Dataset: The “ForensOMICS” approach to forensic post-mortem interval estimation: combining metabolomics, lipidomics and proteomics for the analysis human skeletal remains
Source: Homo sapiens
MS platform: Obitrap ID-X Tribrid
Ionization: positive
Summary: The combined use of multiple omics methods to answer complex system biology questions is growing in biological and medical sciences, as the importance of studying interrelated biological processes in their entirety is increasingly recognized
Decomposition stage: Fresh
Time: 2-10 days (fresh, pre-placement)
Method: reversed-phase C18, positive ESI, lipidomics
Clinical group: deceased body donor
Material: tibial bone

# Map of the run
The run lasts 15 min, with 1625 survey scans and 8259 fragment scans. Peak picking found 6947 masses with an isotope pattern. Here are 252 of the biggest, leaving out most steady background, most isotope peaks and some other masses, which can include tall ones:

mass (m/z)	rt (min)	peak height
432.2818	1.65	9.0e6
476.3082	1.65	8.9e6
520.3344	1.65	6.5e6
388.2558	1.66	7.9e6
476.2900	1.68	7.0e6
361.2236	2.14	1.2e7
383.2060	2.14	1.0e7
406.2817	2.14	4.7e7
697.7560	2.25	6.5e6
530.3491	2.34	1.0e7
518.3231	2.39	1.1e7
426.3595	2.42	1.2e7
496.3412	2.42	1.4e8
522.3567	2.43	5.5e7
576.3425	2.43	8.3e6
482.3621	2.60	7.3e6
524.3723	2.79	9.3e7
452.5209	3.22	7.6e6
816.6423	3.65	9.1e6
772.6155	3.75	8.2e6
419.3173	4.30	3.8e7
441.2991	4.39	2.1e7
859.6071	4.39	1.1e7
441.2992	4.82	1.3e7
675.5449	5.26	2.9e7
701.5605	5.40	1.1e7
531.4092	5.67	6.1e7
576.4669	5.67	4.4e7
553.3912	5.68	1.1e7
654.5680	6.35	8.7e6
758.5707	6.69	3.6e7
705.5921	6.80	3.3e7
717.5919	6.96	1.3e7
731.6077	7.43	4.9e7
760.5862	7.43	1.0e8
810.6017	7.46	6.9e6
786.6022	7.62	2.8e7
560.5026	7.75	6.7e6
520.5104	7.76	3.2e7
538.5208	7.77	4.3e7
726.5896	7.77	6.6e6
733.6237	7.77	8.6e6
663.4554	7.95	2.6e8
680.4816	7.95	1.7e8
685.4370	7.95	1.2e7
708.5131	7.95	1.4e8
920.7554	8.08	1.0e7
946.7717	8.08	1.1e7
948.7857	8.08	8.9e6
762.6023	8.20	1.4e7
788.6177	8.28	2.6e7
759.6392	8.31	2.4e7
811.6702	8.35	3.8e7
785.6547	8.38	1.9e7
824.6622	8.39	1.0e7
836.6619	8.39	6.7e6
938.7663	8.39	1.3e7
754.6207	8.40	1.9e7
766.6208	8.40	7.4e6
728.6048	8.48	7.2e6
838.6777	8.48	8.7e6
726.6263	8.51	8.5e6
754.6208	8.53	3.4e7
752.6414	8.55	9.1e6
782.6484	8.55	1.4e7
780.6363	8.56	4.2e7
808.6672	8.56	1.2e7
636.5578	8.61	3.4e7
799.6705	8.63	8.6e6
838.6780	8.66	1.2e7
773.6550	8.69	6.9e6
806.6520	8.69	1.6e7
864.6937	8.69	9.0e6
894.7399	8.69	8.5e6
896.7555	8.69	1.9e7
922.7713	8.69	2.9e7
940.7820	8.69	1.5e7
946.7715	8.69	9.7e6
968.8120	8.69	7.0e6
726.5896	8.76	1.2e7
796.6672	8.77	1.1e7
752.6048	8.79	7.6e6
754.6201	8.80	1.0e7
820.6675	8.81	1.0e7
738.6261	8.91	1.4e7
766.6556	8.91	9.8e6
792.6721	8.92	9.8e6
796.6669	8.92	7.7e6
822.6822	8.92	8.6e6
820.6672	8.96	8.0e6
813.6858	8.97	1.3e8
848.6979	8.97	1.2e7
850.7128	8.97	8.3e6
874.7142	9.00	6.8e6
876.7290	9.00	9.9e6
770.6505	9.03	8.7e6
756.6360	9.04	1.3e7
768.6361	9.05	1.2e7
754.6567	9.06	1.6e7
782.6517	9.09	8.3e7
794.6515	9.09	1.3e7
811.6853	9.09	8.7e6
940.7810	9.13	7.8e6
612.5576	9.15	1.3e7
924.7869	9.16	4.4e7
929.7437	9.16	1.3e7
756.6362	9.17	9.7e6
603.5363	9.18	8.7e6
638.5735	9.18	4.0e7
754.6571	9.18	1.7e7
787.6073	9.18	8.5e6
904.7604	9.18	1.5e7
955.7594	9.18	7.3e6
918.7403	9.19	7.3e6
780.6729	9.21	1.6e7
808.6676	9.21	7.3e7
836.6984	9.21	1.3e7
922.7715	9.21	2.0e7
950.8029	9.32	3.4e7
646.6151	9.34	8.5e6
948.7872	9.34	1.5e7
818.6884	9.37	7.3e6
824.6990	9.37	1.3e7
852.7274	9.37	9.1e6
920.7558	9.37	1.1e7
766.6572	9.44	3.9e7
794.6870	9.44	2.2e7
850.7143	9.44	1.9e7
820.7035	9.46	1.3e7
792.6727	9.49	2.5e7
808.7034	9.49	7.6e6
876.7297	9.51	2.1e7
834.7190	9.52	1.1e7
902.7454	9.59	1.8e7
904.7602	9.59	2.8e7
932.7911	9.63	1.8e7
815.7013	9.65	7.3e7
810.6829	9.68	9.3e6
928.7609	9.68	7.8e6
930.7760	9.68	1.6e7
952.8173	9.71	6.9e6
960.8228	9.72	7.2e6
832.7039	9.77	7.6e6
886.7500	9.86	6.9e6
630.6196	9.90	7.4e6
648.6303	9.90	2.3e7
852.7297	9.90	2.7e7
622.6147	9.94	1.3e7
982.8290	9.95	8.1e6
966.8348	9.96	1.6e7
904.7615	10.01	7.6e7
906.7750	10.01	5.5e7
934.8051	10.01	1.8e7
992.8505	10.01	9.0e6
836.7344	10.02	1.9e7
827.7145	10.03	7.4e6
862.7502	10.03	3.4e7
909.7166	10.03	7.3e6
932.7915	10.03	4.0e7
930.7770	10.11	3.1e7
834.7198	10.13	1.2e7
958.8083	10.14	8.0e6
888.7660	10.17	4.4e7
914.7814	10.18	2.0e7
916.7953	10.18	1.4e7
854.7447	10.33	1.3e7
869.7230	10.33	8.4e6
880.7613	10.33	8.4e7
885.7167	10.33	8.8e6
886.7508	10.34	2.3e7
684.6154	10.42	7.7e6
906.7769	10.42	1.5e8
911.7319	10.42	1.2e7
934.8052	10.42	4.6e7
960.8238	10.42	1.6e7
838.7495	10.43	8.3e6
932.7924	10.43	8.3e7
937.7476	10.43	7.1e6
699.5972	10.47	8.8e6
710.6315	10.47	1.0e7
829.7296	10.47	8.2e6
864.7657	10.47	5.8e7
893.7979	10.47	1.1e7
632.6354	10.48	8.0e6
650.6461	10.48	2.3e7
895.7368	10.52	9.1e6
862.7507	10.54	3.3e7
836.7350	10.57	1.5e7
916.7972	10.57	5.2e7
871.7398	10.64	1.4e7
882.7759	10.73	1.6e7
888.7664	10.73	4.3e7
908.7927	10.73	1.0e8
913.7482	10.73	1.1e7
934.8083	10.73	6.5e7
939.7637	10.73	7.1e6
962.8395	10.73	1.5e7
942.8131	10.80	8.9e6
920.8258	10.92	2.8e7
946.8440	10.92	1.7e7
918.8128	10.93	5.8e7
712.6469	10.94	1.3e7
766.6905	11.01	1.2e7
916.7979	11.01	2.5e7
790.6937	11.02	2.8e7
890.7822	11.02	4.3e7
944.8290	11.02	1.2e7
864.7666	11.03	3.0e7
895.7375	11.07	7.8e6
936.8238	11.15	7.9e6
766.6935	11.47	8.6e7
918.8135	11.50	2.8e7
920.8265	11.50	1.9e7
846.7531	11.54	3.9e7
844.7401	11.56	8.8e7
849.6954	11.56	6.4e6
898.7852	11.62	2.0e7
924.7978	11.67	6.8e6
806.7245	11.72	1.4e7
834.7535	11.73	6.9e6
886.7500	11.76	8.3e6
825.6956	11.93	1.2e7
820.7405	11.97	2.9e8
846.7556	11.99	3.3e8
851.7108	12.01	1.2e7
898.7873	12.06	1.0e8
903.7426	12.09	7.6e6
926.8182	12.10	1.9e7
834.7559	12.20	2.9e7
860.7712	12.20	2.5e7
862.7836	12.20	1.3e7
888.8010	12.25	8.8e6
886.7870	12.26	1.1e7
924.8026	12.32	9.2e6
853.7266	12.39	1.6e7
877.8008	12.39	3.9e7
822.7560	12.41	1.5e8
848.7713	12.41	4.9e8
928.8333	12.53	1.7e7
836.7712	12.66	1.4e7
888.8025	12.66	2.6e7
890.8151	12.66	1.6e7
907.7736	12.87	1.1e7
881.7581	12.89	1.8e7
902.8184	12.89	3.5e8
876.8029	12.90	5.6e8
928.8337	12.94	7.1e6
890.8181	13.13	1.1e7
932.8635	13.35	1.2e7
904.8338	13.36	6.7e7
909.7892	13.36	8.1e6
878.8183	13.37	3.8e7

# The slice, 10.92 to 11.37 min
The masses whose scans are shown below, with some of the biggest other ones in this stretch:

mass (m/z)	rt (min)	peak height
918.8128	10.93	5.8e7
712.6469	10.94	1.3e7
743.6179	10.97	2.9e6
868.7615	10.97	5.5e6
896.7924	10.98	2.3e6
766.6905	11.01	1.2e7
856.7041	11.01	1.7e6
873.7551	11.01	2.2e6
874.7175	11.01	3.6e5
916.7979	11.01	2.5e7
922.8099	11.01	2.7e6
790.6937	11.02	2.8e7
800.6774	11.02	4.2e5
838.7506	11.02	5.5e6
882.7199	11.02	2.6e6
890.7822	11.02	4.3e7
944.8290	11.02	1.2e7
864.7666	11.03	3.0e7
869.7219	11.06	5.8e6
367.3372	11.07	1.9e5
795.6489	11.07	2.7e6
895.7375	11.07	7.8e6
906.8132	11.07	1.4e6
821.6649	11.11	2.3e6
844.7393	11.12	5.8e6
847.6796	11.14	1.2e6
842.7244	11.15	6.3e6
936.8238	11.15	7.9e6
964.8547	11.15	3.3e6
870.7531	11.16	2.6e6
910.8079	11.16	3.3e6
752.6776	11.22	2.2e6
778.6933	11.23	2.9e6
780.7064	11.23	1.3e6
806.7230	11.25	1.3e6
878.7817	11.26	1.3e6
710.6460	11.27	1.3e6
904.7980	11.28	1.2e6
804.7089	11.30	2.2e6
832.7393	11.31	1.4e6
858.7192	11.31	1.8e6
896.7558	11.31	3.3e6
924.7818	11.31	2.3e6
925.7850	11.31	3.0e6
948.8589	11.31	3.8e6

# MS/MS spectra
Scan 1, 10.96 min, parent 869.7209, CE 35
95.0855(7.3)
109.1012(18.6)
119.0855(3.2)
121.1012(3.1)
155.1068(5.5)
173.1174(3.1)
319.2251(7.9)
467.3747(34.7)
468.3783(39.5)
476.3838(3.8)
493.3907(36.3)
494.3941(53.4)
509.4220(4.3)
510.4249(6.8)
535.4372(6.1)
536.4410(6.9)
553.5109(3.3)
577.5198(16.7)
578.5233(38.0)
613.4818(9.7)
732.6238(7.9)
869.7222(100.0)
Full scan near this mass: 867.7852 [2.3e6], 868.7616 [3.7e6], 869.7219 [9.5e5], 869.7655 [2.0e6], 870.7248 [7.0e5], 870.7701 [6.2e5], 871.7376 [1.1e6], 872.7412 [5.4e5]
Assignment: Best ion formula, uncertain: C53H98NaO7+. The spectrum may be mixed.
Peaks:
- 869.7222 = precursor
- 613.4818 = C37H66NaO5+
- 577.5198 = C37H69O4+
- 535.4372 = C33H59O5+
- 509.4220 = C31H57O5+
- 493.3907 = C30H53O5+
- 467.3747 = C28H51O5+
- 319.2251 = C18H32NaO3+
- 173.1174 = C9H17O3+
- 155.1068 = C9H15O2+
- 121.1012 = C9H13+
- 119.0855 = C9H11+
- 109.1012 = C8H13+
- 95.0855 = C7H11+

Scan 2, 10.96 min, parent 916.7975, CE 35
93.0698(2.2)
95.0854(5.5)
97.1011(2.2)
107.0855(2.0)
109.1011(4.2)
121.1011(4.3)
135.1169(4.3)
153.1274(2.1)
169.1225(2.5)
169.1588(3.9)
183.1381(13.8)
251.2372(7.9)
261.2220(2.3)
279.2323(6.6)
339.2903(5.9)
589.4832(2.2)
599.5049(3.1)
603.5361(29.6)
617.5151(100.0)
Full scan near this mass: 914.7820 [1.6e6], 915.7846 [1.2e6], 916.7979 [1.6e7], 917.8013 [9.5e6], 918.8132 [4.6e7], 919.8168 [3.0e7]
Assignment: Best ion formula, uncertain: C57H106NO7+.
Peaks:
- 617.5151 = C39H69O5+
- 603.5361 = C39H71O4+
- 339.2903 = C21H39O3+
- 279.2323 = C18H31O2+
- 251.2372 = C17H31O+
- 183.1381 = C11H19O2+
- 135.1169 = C10H15+
- 121.1011 = C9H13+
- 109.1011 = C8H13+
- 95.0854 = C7H11+

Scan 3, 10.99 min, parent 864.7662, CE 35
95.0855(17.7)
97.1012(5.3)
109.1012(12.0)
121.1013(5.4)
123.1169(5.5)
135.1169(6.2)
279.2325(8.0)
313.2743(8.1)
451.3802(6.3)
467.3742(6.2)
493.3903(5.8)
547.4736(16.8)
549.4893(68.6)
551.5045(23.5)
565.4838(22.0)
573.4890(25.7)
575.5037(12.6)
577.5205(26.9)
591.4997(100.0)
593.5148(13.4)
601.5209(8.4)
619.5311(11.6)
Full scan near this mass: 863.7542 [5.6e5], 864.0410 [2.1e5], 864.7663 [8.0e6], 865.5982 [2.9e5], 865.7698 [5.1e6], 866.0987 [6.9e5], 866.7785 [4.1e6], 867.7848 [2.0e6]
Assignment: Best ion formula, uncertain: C53H102NO7+.
Peaks:
- 619.5311 = C39H71O5+
- 593.5148 = C37H69O5+
- 591.4997 = C37H67O5+
- 577.5205 = C37H69O4+
- 575.5037 = C37H67O4+
- 565.4838 = C35H65O5+
- 551.5045 = C35H67O4+
- 549.4893 = C35H65O4+
- 547.4736 = C35H63O4+
- 493.3903 = C30H53O5+
- 467.3742 = C28H51O5+
- 451.3802 = C28H51O4+
- 313.2743 = C19H37O3+
- 279.2325 = C18H31O2+
- 135.1169 = C10H15+
- 123.1169 = C9H15+
- 121.1013 = C9H13+
- 109.1012 = C8H13+
- 97.1012 = C7H13+
- 95.0855 = C7H11+

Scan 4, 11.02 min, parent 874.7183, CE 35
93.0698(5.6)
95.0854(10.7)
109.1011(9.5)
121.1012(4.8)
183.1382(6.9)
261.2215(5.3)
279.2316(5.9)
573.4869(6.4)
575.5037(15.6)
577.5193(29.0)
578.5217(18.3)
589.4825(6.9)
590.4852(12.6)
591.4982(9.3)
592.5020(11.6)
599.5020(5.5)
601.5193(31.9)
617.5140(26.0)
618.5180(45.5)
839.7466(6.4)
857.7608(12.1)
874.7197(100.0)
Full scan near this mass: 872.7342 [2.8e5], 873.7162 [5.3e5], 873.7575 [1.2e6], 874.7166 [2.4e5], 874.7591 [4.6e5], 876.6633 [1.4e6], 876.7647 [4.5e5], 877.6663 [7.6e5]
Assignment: Low-mass fragments fit 121.1012 C9H13+, 109.1011 C8H13+, 95.0854 C7H11+, 93.0698 C7H9+. The spectrum may be mixed.

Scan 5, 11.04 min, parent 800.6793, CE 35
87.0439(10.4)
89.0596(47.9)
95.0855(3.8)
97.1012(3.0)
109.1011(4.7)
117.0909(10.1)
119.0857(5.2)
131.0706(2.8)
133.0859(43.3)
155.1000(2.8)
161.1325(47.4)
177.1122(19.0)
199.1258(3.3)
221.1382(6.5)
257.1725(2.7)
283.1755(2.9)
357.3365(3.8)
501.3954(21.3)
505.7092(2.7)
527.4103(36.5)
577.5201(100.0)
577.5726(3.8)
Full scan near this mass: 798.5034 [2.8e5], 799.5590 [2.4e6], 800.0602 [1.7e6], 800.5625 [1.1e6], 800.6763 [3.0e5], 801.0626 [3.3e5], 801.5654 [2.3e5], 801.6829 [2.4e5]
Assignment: Best ion formula, uncertain: C50H90NO6+.
Peaks:
- 577.5201 = C37H69O4+
- 527.4103 = C34H55O4+
- 501.3954 = C32H53O4+
- 161.1325 = C12H17+
- 119.0857 = C9H11+
- 117.0909 = C6H13O2+
- 109.1011 = C8H13+
- 87.0439 = C4H7O2+

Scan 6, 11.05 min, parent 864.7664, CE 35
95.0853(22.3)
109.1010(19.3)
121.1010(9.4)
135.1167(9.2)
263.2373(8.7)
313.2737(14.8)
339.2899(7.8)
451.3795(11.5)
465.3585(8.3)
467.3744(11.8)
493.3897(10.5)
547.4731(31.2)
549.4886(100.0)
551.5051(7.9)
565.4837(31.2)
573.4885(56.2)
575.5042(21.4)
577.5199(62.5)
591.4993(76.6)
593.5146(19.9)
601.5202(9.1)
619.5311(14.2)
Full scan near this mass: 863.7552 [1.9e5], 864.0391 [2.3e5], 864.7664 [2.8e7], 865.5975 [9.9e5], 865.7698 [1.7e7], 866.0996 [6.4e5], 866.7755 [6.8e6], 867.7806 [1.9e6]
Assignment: Likely formula C53H98O7 ([M+NH4]+, ion C53H102NO7+). Estimated probability 0.91.
Peaks:
- 619.5311 = C39H71O5+
- 593.5146 = C37H69O5+
- 591.4993 = C37H67O5+
- 577.5199 = C37H69O4+
- 575.5042 = C37H67O4+
- 565.4837 = C35H65O5+
- 551.5051 = C35H67O4+
- 549.4886 = C35H65O4+
- 547.4731 = C35H63O4+
- 493.3897 = C30H53O5+
- 467.3744 = C28H51O5+
- 465.3585 = C28H49O5+
- 451.3795 = C28H51O4+
- 339.2899 = C21H39O3+
- 313.2737 = C19H37O3+
- 263.2373 = C18H31O+
- 135.1167 = C10H15+
- 121.1010 = C9H13+
- 109.1010 = C8H13+
- 95.0853 = C7H11+

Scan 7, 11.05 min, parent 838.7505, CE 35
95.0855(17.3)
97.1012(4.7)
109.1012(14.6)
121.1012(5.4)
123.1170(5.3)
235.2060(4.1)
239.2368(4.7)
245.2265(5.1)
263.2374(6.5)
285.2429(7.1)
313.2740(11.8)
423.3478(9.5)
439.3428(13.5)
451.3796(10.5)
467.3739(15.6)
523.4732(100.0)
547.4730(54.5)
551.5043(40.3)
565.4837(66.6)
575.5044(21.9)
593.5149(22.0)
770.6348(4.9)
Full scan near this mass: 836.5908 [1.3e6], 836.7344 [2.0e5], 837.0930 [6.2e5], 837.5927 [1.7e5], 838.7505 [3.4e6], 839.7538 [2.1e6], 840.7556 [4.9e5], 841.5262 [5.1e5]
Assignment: Best ion formula, uncertain: C51H100NO7+.
Peaks:
- 593.5149 = C37H69O5+
- 565.4837 = C35H65O5+
- 551.5043 = C35H67O4+
- 523.4732 = C33H63O4+
- 467.3739 = C28H51O5+
- 451.3796 = C28H51O4+
- 439.3428 = C26H47O5+
- 423.3478 = C26H47O4+
- 313.2740 = C19H37O3+
- 285.2429 = C17H33O3+
- 263.2374 = C18H31O+
- 245.2265 = C18H29+
- 239.2368 = C16H31O+
- 235.2060 = C16H27O+
- 123.1170 = C9H15+
- 121.1012 = C9H13+
- 109.1012 = C8H13+
- 97.1012 = C7H13+
- 95.0855 = C7H11+

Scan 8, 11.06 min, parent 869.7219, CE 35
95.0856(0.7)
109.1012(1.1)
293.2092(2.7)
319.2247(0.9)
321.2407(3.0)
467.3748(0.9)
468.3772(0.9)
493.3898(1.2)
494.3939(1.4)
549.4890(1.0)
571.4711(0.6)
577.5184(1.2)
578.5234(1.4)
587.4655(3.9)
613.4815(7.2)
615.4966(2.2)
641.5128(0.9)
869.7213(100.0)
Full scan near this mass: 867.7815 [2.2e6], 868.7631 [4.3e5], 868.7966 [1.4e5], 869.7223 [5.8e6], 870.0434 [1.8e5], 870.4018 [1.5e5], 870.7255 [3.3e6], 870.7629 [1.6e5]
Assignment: Best ion formula, uncertain: C53H98NaO7+.
Peaks:
- 869.7213 = precursor
- 641.5128 = C39H70NaO5+
- 613.4815 = C37H66NaO5+
- 549.4890 = C35H65O4+
- 493.3898 = C30H53O5+
- 467.3748 = C28H51O5+
- 321.2407 = C18H34NaO3+
- 319.2247 = C18H32NaO3+
- 293.2092 = C16H30NaO3+
- 109.1012 = C8H13+
- 95.0856 = C7H11+

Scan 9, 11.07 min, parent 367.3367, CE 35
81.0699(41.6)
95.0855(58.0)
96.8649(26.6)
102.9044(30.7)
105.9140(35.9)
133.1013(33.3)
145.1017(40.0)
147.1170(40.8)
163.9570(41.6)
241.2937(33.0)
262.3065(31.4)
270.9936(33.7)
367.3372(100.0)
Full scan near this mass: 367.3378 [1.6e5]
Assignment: Tentatively 7alpha-Hydroxycholesterol, CC(C)CCCC(C)C1CCC2C3C(O)C=C4CC(O)CCC4(C)C3CCC12C or a related isomer (C27H46O2, [M+H-2H2O]+).

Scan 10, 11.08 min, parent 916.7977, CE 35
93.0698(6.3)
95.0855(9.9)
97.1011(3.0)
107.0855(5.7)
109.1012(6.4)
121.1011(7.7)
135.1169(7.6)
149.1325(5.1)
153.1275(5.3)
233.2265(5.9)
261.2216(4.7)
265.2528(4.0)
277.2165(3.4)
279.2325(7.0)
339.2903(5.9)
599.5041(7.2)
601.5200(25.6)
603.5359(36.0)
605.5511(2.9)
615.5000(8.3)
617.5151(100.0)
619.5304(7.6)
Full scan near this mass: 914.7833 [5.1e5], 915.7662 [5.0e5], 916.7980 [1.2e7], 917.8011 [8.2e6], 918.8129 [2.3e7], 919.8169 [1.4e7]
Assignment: Best ion formula, uncertain: C57H106NO7+.
Peaks:
- 619.5304 = C39H71O5+
- 617.5151 = C39H69O5+
- 615.5000 = C39H67O5+
- 603.5359 = C39H71O4+
- 601.5200 = C39H69O4+
- 599.5041 = C39H67O4+
- 339.2903 = C21H39O3+
- 279.2325 = C18H31O2+
- 265.2528 = C18H33O+
- 261.2216 = C18H29O+
- 233.2265 = C17H29+
- 153.1275 = C10H17O+
- 149.1325 = C11H17+
- 135.1169 = C10H15+
- 121.1011 = C9H13+
- 109.1012 = C8H13+
- 107.0855 = C8H11+
- 95.0855 = C7H11+
- 93.0698 = C7H9+

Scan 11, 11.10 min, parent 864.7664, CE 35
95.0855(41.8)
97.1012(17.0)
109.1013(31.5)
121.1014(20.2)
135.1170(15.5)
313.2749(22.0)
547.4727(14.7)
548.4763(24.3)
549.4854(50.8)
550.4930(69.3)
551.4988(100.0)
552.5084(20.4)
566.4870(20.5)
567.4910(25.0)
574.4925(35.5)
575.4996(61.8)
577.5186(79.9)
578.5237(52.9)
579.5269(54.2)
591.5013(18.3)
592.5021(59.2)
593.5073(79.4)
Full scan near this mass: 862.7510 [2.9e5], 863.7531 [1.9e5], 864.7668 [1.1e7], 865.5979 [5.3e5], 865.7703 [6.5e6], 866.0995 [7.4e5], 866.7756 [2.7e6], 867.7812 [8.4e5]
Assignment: Best ion formula, uncertain: C53H102NO7+.

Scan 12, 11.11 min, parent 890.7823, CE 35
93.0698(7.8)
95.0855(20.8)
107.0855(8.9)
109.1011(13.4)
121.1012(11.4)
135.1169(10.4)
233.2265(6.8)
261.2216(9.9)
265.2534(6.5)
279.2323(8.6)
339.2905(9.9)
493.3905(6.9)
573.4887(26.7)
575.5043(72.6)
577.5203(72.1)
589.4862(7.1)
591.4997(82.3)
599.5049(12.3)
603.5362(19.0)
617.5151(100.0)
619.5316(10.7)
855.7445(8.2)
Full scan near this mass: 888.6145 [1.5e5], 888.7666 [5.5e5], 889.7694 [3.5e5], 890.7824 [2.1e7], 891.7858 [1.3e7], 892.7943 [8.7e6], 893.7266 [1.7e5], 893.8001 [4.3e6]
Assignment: Likely formula C55H100O7 ([M+NH4]+, ion C55H104NO7+). Estimated probability 0.98.
Peaks:
- 855.7445 = C55H99O6+ loss of H2O + NH3
- 619.5316 = C39H71O5+
- 617.5151 = C39H69O5+
- 603.5362 = C39H71O4+
- 591.4997 = C37H67O5+
- 577.5203 = C37H69O4+
- 575.5043 = C37H67O4+
- 573.4887 = C37H65O4+
- 493.3905 = C30H53O5+
- 339.2905 = C21H39O3+
- 279.2323 = C18H31O2+
- 265.2534 = C18H33O+
- 261.2216 = C18H29O+
- 233.2265 = C17H29+
- 135.1169 = C10H15+
- 121.1012 = C9H13+
- 109.1011 = C8H13+
- 107.0855 = C8H11+
- 95.0855 = C7H11+
- 93.0698 = C7H9+

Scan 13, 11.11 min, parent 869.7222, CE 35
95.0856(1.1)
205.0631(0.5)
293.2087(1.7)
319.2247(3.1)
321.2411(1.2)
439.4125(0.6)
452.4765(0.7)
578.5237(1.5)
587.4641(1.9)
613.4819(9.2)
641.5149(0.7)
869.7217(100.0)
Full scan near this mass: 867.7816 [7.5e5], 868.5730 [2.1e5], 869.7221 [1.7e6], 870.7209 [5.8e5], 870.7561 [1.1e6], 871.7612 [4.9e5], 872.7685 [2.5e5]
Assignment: Best ion formula, uncertain: C53H98NaO7+.
Peaks:
- 869.7217 = precursor
- 613.4819 = C37H66NaO5+
- 587.4641 = C35H64NaO5+
- 319.2247 = C18H32NaO3+
- 293.2087 = C16H30NaO3+
- 95.0856 = C7H11+

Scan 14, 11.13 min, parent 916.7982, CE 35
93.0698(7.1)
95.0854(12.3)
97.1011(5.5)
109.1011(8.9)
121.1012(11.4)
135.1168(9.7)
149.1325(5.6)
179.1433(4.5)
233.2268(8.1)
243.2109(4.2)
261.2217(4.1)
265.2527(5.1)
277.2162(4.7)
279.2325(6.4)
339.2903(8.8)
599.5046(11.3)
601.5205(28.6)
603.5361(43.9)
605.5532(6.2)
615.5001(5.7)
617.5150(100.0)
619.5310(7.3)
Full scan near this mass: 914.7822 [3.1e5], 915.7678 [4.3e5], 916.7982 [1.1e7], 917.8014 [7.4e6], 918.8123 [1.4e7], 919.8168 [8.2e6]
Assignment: Best ion formula, uncertain: C57H106NO7+.
Peaks:
- 619.5310 = C39H71O5+
- 617.5150 = C39H69O5+
- 615.5001 = C39H67O5+
- 605.5532 = C39H73O4+
- 603.5361 = C39H71O4+
- 601.5205 = C39H69O4+
- 599.5046 = C39H67O4+
- 339.2903 = C21H39O3+
- 279.2325 = C18H31O2+
- 277.2162 = C18H29O2+
- 265.2527 = C18H33O+
- 261.2217 = C18H29O+
- 243.2109 = C18H27+
- 233.2268 = C17H29+
- 179.1433 = C12H19O+
- 149.1325 = C11H17+
- 135.1168 = C10H15+
- 121.1012 = C9H13+
- 109.1011 = C8H13+
- 97.1011 = C7H13+
- 95.0854 = C7H11+
- 93.0698 = C7H9+

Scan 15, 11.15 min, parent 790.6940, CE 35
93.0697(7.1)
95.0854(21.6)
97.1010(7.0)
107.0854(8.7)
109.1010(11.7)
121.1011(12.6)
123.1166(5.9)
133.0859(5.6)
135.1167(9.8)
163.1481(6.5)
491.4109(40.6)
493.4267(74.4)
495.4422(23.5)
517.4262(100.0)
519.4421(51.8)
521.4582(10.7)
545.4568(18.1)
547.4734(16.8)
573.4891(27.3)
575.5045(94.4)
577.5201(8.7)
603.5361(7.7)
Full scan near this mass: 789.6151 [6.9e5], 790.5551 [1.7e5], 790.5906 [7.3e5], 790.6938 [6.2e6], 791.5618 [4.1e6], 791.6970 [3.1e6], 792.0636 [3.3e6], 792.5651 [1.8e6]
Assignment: Level 3: TG 46:3 | C49H88O6 | [M+NH4]+.
Peaks:
- 603.5361 = C39H71O4+
- 577.5201 = C37H69O4+
- 575.5045 = C37H67O4+
- 573.4891 = C37H65O4+
- 547.4734 = C35H63O4+
- 545.4568 = C35H61O4+
- 521.4582 = C33H61O4+
- 519.4421 = C33H59O4+
- 517.4262 = C33H57O4+
- 495.4422 = C31H59O4+
- 493.4267 = C31H57O4+
- 491.4109 = C31H55O4+
- 163.1481 = C12H19+
- 135.1167 = C10H15+
- 123.1166 = C9H15+
- 121.1011 = C9H13+
- 109.1010 = C8H13+
- 107.0854 = C8H11+
- 97.1010 = C7H13+
- 95.0854 = C7H11+
- 93.0697 = C7H9+

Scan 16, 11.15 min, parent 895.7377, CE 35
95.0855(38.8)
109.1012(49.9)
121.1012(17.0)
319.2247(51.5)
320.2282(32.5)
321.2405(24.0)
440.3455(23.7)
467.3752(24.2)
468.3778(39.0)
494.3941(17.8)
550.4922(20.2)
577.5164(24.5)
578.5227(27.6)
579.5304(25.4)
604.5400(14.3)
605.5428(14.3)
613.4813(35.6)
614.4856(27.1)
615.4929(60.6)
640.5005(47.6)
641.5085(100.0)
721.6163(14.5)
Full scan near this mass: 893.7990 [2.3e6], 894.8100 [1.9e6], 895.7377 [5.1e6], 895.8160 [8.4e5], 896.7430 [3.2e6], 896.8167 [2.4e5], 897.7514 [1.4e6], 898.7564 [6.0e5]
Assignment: Comes out with scan 12, and together they fit one molecule, C55H100O7, as [M+NH4]+ there and [M+Na]+ here. So this ion is probably C55H100NaO7+.
Peaks:
- 614.4856 = C37H67NaO5+•
- 579.5304 = C35H72NaO4+
- 577.5164 = C35H70NaO4+
- 467.3752 = C28H51O5+
- 321.2405 = C18H34NaO3+
- 319.2247 = C18H32NaO3+
- 121.1012 = C9H13+
- 109.1012 = C8H13+
- 95.0855 = C7H11+

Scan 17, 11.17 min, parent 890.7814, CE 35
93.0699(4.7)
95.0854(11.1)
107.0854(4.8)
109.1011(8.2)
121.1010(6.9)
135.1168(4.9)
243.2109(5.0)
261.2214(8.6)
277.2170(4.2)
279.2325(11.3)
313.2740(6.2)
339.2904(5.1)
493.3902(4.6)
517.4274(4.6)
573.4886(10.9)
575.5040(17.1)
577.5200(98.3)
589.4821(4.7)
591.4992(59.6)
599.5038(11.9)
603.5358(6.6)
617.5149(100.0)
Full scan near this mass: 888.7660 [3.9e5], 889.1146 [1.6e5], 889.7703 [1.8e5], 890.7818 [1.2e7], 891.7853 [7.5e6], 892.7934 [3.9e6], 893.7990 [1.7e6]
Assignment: Level 3: C55H100O7 | [M+NH4]+ | TG 52:3;O or isomer.
Peaks:
- 617.5149 = C39H69O5+
- 603.5358 = C39H71O4+
- 575.5040 = C37H67O4+
- 493.3902 = C30H53O5+

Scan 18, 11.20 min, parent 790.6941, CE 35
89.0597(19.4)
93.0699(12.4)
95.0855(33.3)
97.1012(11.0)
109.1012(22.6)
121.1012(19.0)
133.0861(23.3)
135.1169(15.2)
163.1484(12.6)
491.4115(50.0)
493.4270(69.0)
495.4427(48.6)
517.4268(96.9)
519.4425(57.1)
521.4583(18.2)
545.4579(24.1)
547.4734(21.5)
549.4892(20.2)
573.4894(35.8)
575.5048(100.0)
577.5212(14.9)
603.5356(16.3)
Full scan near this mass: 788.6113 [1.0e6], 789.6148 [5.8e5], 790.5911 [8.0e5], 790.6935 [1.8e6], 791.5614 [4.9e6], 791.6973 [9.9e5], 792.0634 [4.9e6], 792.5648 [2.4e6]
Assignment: Level 3: TG 46:3 | C49H88O6 | [M+NH4]+.
Peaks:
- 603.5356 = C39H71O4+
- 577.5212 = C37H69O4+
- 575.5048 = C37H67O4+
- 573.4894 = C37H65O4+
- 549.4892 = C35H65O4+
- 547.4734 = C35H63O4+
- 545.4579 = C35H61O4+
- 521.4583 = C33H61O4+
- 519.4425 = C33H59O4+
- 517.4268 = C33H57O4+
- 495.4427 = C31H59O4+
- 493.4270 = C31H57O4+
- 491.4115 = C31H55O4+
- 163.1484 = C12H19+
- 135.1169 = C10H15+
- 121.1012 = C9H13+
- 109.1012 = C8H13+
- 97.1012 = C7H13+
- 95.0855 = C7H11+
- 93.0699 = C7H9+

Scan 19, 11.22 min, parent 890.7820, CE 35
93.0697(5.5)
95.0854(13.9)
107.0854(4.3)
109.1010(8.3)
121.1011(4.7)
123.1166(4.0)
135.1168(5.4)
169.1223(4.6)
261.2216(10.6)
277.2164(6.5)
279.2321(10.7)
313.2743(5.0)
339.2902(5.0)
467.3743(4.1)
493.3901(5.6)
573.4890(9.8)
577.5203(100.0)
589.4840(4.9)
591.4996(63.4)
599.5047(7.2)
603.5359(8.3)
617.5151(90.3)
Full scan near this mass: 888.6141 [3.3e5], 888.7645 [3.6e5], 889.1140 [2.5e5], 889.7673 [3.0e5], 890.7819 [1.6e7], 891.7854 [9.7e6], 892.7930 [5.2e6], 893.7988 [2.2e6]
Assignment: Likely formula C55H100O7 ([M+NH4]+, ion C55H104NO7+). Estimated probability 0.98.
Peaks:
- 617.5151 = C39H69O5+
- 603.5359 = C39H71O4+
- 591.4996 = C37H67O5+
- 589.4840 = C37H65O5+
- 577.5203 = C37H69O4+
- 573.4890 = C37H65O4+
- 493.3901 = C30H53O5+
- 467.3743 = C28H51O5+
- 339.2902 = C21H39O3+
- 313.2743 = C19H37O3+
- 279.2321 = C18H31O2+
- 277.2164 = C18H29O2+
- 261.2216 = C18H29O+
- 169.1223 = C10H17O2+
- 135.1168 = C10H15+
- 121.1011 = C9H13+
- 109.1010 = C8H13+
- 107.0854 = C8H11+
- 95.0854 = C7H11+
- 93.0697 = C7H9+

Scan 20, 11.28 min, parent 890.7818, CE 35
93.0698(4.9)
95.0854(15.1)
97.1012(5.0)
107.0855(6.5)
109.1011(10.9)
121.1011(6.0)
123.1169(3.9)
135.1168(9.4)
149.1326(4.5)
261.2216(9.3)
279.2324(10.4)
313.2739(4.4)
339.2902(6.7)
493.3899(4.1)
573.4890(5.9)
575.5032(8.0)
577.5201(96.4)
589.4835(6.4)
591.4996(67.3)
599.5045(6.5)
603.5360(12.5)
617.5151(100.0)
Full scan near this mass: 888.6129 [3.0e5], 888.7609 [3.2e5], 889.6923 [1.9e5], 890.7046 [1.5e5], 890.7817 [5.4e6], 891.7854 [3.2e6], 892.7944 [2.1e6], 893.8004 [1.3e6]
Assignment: Likely formula C55H100O7 ([M+NH4]+, ion C55H104NO7+). Estimated probability 0.98. Class: Glycerolipids.
Peaks:
- 617.5151 = C39H69O5+
- 603.5360 = C39H71O4+
- 591.4996 = C37H67O5+
- 589.4835 = C37H65O5+
- 577.5201 = C37H69O4+
- 575.5032 = C37H67O4+
- 573.4890 = C37H65O4+
- 493.3899 = C30H53O5+
- 339.2902 = C21H39O3+
- 313.2739 = C19H37O3+
- 279.2324 = C18H31O2+
- 261.2216 = C18H29O+
- 149.1326 = C11H17+
- 135.1168 = C10H15+
- 121.1011 = C9H13+
- 109.1011 = C8H13+
- 107.0855 = C8H11+
- 97.1012 = C7H13+
- 95.0854 = C7H11+
- 93.0698 = C7H9+

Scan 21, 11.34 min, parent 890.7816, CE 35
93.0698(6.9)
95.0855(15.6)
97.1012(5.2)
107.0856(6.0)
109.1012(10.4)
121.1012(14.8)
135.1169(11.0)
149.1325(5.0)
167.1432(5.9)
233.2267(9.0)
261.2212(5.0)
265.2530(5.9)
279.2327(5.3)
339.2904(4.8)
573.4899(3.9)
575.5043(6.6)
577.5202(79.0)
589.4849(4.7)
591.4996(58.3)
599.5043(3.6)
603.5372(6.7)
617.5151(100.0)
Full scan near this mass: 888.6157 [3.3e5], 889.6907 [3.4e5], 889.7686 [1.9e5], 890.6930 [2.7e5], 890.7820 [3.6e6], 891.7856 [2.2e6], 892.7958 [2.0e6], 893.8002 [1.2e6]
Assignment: Likely formula C55H100O7 ([M+NH4]+, ion C55H104NO7+). Estimated probability 0.98. Class: Glycerolipids.
Peaks:
- 617.5151 = C39H69O5+
- 603.5372 = C39H71O4+
- 591.4996 = C37H67O5+
- 589.4849 = C37H65O5+
- 577.5202 = C37H69O4+
- 575.5043 = C37H67O4+
- 339.2904 = C21H39O3+
- 279.2327 = C18H31O2+
- 265.2530 = C18H33O+
- 261.2212 = C18H29O+
- 233.2267 = C17H29+
- 167.1432 = C11H19O+
- 149.1325 = C11H17+
- 135.1169 = C10H15+
- 121.1012 = C9H13+
- 109.1012 = C8H13+
- 107.0856 = C8H11+
- 97.1012 = C7H13+
- 95.0855 = C7H11+
- 93.0698 = C7H9+

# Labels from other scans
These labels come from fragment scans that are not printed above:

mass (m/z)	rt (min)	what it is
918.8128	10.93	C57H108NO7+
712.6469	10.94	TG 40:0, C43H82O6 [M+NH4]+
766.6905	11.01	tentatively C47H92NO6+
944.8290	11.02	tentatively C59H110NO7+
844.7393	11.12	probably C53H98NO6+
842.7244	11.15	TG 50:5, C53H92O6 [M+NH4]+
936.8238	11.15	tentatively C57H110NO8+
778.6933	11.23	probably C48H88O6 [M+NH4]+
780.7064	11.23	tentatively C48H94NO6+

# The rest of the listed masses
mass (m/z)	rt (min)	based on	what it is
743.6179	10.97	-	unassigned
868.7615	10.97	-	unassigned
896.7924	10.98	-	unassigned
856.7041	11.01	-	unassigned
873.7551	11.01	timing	probably [M+H]+ of the molecule that gives 890.7822 (tentatively TG 52:3;O or an isomer)
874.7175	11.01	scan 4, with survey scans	probably an isotope peak of 873.7157
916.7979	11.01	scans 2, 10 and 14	tentatively C57H106NO7+
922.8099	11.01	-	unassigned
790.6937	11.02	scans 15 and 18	TG 46:3, C49H88O6 [M+NH4]+
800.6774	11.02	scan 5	tentatively C50H90NO6+
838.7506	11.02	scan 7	tentatively C51H100NO7+
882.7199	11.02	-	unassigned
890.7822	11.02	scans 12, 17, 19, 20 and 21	tentatively TG 52:3;O or an isomer, C55H100O7 [M+NH4]+
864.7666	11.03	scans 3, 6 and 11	probably C53H98O7 [M+NH4]+
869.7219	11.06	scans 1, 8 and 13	tentatively C53H98NaO7+ (the spectrum may be mixed)
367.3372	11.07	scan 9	tentatively 7alpha-Hydroxycholesterol or an isomer, C27H46O2 [M+H-2H2O]+
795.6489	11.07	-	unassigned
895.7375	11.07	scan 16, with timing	probably [M+Na]+ of the molecule that gives 890.7822 (tentatively TG 52:3;O or an isomer)
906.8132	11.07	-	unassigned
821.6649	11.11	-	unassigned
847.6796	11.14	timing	probably [M+Na]+ of the molecule that gives 842.7244 (TG 50:5)
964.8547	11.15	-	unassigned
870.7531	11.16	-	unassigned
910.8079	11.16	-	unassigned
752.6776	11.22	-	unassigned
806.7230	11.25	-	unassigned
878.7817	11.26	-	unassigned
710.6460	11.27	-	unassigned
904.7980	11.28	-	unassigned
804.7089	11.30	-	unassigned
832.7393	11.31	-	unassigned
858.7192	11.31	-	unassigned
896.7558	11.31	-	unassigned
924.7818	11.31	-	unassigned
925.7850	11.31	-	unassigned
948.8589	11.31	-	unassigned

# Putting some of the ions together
- At 11.02 min, 3 masses probably come from one molecule, tentatively TG 52:3;O or an isomer (C55H100O7): 890.7822 [M+NH4]+, 873.7551 [M+H]+ and 895.7375 [M+Na]+.
- At 11.15 min, 2 masses probably come from one molecule, TG 50:5 (C53H92O6): 842.7244 [M+NH4]+ and 847.6796 [M+Na]+.